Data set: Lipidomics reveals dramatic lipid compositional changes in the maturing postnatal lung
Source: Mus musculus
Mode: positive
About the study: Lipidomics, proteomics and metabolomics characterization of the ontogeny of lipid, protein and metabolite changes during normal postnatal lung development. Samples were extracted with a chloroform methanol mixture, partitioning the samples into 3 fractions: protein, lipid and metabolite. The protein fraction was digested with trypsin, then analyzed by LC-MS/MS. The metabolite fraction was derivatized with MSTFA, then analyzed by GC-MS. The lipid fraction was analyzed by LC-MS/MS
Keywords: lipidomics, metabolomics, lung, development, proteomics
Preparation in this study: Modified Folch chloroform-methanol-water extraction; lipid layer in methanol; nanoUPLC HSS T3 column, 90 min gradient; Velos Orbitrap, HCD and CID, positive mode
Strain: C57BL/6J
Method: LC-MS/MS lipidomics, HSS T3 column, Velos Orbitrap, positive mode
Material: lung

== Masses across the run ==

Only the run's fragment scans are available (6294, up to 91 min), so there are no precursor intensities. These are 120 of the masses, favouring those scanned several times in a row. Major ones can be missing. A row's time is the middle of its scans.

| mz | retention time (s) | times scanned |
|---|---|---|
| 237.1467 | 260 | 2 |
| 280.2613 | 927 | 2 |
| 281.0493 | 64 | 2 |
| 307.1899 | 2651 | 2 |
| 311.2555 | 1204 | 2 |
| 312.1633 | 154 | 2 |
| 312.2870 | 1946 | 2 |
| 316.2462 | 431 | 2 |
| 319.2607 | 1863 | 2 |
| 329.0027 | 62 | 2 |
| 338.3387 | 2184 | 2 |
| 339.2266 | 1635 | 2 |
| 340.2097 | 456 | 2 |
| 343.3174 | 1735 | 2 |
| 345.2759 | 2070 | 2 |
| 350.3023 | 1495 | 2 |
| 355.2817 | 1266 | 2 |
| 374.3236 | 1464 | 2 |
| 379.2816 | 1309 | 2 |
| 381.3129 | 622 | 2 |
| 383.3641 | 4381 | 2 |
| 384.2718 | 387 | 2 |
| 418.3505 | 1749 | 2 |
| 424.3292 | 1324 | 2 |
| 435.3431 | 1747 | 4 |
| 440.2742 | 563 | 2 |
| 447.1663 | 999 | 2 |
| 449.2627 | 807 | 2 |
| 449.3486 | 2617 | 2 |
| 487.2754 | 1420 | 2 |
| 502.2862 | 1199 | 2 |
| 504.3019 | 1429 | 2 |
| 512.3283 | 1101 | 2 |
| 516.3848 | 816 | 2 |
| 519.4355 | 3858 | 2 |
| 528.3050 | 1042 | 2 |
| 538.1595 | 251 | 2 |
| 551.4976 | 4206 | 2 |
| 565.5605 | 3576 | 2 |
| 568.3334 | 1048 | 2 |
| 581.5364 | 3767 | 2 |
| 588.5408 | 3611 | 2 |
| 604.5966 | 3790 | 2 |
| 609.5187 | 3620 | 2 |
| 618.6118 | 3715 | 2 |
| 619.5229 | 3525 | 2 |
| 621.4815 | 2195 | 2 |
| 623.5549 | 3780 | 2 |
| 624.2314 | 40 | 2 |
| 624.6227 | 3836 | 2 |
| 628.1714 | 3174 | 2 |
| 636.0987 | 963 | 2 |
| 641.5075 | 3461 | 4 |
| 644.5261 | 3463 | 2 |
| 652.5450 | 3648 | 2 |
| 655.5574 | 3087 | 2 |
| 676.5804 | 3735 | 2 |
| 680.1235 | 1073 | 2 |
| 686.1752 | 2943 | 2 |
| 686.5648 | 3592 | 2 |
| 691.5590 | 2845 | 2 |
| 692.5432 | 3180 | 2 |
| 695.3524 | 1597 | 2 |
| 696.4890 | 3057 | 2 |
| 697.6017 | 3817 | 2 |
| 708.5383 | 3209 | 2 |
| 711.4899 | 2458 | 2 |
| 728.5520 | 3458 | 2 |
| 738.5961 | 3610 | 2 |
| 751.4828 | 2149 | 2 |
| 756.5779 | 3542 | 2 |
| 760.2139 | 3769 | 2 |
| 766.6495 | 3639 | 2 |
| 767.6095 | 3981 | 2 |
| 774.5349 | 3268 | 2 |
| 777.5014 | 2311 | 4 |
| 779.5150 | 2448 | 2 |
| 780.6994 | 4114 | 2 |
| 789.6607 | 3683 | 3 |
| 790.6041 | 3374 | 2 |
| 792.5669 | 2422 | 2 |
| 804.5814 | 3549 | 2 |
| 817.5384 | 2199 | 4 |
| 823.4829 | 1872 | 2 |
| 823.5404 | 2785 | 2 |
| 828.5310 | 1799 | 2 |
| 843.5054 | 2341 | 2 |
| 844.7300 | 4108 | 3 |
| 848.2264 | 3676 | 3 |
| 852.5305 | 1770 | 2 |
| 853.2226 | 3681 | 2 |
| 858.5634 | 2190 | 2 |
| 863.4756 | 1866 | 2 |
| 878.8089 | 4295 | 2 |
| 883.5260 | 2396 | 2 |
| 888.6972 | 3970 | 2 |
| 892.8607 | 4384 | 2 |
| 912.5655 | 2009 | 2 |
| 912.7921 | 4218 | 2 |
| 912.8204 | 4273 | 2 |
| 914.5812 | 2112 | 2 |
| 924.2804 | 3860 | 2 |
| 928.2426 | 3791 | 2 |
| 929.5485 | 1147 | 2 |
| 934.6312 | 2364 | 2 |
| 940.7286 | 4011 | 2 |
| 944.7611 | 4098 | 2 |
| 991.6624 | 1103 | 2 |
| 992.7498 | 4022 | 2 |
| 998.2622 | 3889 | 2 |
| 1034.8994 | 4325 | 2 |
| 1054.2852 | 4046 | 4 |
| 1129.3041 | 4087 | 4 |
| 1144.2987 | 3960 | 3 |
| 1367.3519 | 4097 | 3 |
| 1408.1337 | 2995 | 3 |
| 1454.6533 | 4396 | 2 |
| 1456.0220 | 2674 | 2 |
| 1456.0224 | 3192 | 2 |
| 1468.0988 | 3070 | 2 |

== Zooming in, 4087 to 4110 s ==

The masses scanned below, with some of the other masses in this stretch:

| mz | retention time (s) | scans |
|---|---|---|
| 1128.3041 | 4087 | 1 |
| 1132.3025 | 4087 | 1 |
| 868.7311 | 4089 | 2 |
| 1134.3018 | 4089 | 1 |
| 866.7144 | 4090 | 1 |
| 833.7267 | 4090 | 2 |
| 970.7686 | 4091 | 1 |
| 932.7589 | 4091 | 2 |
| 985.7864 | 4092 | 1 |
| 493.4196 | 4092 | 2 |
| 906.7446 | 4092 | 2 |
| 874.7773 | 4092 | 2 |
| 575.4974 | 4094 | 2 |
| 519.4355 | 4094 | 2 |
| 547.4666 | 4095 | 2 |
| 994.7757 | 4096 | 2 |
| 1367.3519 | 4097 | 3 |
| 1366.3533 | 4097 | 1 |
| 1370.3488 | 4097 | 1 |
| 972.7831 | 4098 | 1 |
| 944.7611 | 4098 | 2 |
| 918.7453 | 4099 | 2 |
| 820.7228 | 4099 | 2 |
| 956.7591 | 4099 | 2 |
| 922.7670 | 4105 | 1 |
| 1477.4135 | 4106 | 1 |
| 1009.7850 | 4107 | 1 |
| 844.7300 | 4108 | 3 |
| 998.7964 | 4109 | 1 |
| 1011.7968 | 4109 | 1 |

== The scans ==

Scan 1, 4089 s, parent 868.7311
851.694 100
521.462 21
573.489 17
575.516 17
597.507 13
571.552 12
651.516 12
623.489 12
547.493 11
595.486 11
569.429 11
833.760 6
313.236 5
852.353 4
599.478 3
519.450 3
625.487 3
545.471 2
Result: Composition C55H98NO6+; not identified further.

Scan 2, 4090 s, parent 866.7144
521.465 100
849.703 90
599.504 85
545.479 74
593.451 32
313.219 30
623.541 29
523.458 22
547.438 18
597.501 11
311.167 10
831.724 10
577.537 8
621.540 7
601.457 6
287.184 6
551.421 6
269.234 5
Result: Peaks explained: 621.540 C39H73O5+, 593.451 C39H61O4+, 287.184 C15H27O5+. Best ion formula, uncertain: C55H96NO6+.

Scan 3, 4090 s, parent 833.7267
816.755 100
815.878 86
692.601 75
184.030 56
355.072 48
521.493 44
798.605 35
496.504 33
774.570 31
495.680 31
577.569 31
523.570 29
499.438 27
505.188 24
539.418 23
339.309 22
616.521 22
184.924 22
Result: Best ion formula, uncertain: C51H97N2O6+. Another ion of the same compound would help confirm this.

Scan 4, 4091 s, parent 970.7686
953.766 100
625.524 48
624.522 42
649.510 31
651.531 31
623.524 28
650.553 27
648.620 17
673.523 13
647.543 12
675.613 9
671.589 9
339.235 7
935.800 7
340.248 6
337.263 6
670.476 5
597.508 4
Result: Best ion formula, uncertain: C63H102NO6+. The selected precursor is its M+2 isotope peak.

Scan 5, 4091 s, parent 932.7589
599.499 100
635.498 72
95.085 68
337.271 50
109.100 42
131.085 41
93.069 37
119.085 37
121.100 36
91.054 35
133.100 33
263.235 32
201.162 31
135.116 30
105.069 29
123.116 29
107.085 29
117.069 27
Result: Peaks explained: 635.498 C42H67O4+, 599.499 C39H67O4+. triacylglycerol; TG 57:9; C60H98O6; [M+NH4]+.

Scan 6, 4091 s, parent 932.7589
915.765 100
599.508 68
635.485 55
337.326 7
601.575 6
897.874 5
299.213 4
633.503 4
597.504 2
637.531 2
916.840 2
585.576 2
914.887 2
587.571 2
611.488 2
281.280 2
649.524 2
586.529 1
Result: Composition C60H102NO6+; not identified further. This scan alone may not settle the call.

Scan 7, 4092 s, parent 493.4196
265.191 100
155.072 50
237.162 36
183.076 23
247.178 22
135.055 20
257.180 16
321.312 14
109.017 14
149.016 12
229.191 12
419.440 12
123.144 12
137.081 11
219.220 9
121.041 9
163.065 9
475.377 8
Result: Composition C31H57O4+; not identified further. This scan alone may not settle the call. Much of the strong signal is not assigned to this ion.

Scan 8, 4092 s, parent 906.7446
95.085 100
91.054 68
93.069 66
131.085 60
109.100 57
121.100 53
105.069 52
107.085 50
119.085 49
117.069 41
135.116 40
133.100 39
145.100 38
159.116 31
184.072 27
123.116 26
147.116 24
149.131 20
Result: Assigned product ions: 95.085 C7H11+, 93.069 C7H9+, 91.054 C7H7+. C58H100NO6+; most likely C58H96O6 as [M+NH4]+. No structure assigned.

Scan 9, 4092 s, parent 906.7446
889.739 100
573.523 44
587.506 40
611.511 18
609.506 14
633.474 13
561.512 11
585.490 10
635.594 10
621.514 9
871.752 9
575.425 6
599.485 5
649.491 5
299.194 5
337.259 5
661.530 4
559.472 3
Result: Assigned product ions: 635.594 C41H79O4+, 609.506 C37H69O6+, 575.425 C35H59O6+. Best ion formula, uncertain: C58H100NO6+.

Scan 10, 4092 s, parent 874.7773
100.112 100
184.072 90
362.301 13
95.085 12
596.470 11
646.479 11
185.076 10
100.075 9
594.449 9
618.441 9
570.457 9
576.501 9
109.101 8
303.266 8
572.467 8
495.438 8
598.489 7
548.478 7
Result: Low-mass fragments fit 109.101 C8H13+, 100.112 C6H14N+, 100.075 C5H10NO+, 95.085 C7H11+.

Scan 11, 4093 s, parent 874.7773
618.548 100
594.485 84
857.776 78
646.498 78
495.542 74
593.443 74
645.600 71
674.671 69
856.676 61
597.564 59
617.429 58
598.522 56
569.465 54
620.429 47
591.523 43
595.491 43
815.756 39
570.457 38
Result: Peaks explained: 645.600 C39H81O6+, 595.491 C36H67O6+. Best ion formula, uncertain: C55H104NO6+.

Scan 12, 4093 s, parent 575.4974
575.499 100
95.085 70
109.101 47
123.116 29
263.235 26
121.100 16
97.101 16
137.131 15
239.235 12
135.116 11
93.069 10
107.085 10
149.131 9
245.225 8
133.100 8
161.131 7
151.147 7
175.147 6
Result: Fragments: 123.116 C9H15+, 109.101 C8H13+, 95.085 C7H11+. C37H67O4+; most likely C37H68O5 as [M+H-H2O]+. No structure assigned.

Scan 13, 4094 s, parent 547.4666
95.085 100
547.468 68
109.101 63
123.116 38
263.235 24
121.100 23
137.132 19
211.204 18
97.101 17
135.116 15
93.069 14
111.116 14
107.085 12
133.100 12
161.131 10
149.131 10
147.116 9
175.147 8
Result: Peaks explained: 263.235 C18H31O+, 123.116 C9H15+, 109.101 C8H13+, 95.085 C7H11+. Composition C35H63O4+; not identified further.

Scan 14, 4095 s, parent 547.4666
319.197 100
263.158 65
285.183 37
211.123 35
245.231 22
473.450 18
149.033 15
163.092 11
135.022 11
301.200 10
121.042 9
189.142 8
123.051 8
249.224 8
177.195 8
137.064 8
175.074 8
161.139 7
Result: Composition C35H63O4+; not identified further. This scan alone may not settle the call. Much of the strong signal is not assigned to this ion.

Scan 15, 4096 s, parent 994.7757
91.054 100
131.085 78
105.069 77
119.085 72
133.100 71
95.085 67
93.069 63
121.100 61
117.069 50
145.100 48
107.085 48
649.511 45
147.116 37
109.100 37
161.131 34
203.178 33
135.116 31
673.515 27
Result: Fragments: 131.085 C10H11+, 105.069 C8H9+, 91.054 C7H7+. triacylglycerol; TG 62:13; C65H100O6; [M+NH4]+. Sum composition; the individual chains are not resolved.

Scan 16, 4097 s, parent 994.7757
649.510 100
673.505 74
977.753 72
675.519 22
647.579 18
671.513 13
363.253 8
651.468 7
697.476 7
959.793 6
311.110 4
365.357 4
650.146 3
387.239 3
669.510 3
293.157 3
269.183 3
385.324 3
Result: Best ion formula, uncertain: C65H104NO6+.

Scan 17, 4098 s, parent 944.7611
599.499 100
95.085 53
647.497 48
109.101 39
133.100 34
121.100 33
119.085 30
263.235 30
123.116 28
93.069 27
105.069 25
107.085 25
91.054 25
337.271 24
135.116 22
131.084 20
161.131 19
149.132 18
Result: Fragment formulas: 647.497 C43H67O4+, 599.499 C39H67O4+, 109.101 C8H13+, 95.085 C7H11+. Level 3: TG 58:10 | C61H98O6 | [M+NH4]+.

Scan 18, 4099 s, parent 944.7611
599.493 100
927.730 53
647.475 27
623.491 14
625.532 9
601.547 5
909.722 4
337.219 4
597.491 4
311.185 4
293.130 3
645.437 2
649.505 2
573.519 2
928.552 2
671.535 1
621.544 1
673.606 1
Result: Composition C61H102NO6+; not identified further.

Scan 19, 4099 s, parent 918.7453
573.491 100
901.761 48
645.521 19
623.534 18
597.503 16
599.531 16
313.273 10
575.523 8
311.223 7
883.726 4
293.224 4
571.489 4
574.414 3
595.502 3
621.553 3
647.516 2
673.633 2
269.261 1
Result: Assigned ions: 645.521 C44H69O3+, 623.534 C42H71O3+, 597.503 C36H69O6+. Composition C59H100NO6+; not identified further.

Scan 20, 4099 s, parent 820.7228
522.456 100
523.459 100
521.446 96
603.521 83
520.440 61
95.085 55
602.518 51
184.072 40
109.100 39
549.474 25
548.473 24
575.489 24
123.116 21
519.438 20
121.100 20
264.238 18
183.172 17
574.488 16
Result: Low-mass fragments fit 123.116 C9H15+, 121.100 C9H13+, 109.100 C8H13+, 95.085 C7H11+.

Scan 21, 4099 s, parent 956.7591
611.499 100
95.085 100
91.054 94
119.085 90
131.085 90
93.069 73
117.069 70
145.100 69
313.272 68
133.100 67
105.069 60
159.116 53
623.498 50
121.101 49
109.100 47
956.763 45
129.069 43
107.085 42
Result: Assigned product ions: 611.499 C40H67O4+, 131.085 C10H11+, 119.085 C9H11+, 95.085 C7H11+, 93.069 C7H9+, 91.054 C7H7+. Lipid: TG 59:11 (C62H98O6, [M+NH4]+).

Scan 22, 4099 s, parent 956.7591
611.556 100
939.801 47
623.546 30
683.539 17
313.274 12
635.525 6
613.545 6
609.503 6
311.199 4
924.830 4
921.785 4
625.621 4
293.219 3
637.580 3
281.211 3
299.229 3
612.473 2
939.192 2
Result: Composition C62H102NO6+; not identified further. Class: Glycerolipids. This scan alone may not settle the call.

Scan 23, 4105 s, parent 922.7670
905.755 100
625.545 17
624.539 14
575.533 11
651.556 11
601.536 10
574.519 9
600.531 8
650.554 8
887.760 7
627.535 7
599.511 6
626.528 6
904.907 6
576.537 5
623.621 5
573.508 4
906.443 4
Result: Best ion formula, uncertain: C59H102NO6+. The selected precursor is its M+2 isotope peak.

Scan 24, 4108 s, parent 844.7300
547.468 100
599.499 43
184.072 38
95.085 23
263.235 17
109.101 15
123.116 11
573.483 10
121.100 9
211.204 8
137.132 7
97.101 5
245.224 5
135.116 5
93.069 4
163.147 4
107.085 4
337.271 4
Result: Fragment formulas: 599.499 C39H67O4+, 547.468 C35H63O4+, 95.085 C7H11+. [M+NH4]+ of TG 50:4, C53H94O6 (rule-based lipid annotation).

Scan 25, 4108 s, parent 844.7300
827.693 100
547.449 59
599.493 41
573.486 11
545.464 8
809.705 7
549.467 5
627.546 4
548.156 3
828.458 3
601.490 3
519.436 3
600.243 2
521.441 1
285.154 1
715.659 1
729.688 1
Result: Composition C53H98NO6+; not identified further.

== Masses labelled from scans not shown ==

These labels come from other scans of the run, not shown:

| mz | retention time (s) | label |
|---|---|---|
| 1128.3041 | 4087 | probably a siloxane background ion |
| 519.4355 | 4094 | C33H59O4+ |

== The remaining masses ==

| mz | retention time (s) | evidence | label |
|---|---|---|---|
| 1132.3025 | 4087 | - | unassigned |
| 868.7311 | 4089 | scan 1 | probably C55H98NO6+ |
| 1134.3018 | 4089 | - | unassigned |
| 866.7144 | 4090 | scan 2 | tentatively C55H96NO6+ |
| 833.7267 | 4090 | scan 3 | tentatively C51H97N2O6+ |
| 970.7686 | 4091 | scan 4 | perhaps an isotope peak of C63H102NO6+ |
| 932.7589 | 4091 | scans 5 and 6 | TG 57:9, C60H98O6 [M+NH4]+ |
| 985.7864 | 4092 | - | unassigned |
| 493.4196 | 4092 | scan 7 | probably C31H57O4+ (the spectrum may be mixed) |
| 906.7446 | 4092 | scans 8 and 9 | probably C58H96O6 [M+NH4]+ |
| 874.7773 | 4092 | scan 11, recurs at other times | tentatively C55H104NO6+ (perhaps background, or a peak's tail) |
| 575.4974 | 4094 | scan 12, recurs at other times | probably C37H68O5 [M+H-H2O]+ (perhaps background, or a peak's tail) |
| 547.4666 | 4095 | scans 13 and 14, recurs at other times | C35H63O4+ (perhaps background, or a peak's tail) |
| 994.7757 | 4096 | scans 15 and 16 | TG 62:13, C65H100O6 [M+NH4]+ |
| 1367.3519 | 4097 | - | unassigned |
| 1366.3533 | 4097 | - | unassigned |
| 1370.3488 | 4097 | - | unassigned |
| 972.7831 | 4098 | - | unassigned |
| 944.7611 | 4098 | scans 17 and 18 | TG 58:10, C61H98O6 [M+NH4]+ |
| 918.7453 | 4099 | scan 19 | C59H100NO6+ |
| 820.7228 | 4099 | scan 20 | unassigned |
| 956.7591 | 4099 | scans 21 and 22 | TG 59:11, C62H98O6 [M+NH4]+ |
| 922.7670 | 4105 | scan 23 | perhaps an isotope peak of C59H102NO6+ |
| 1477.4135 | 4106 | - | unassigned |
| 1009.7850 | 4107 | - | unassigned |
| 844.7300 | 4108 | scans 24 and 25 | TG 50:4, C53H94O6 [M+NH4]+ |
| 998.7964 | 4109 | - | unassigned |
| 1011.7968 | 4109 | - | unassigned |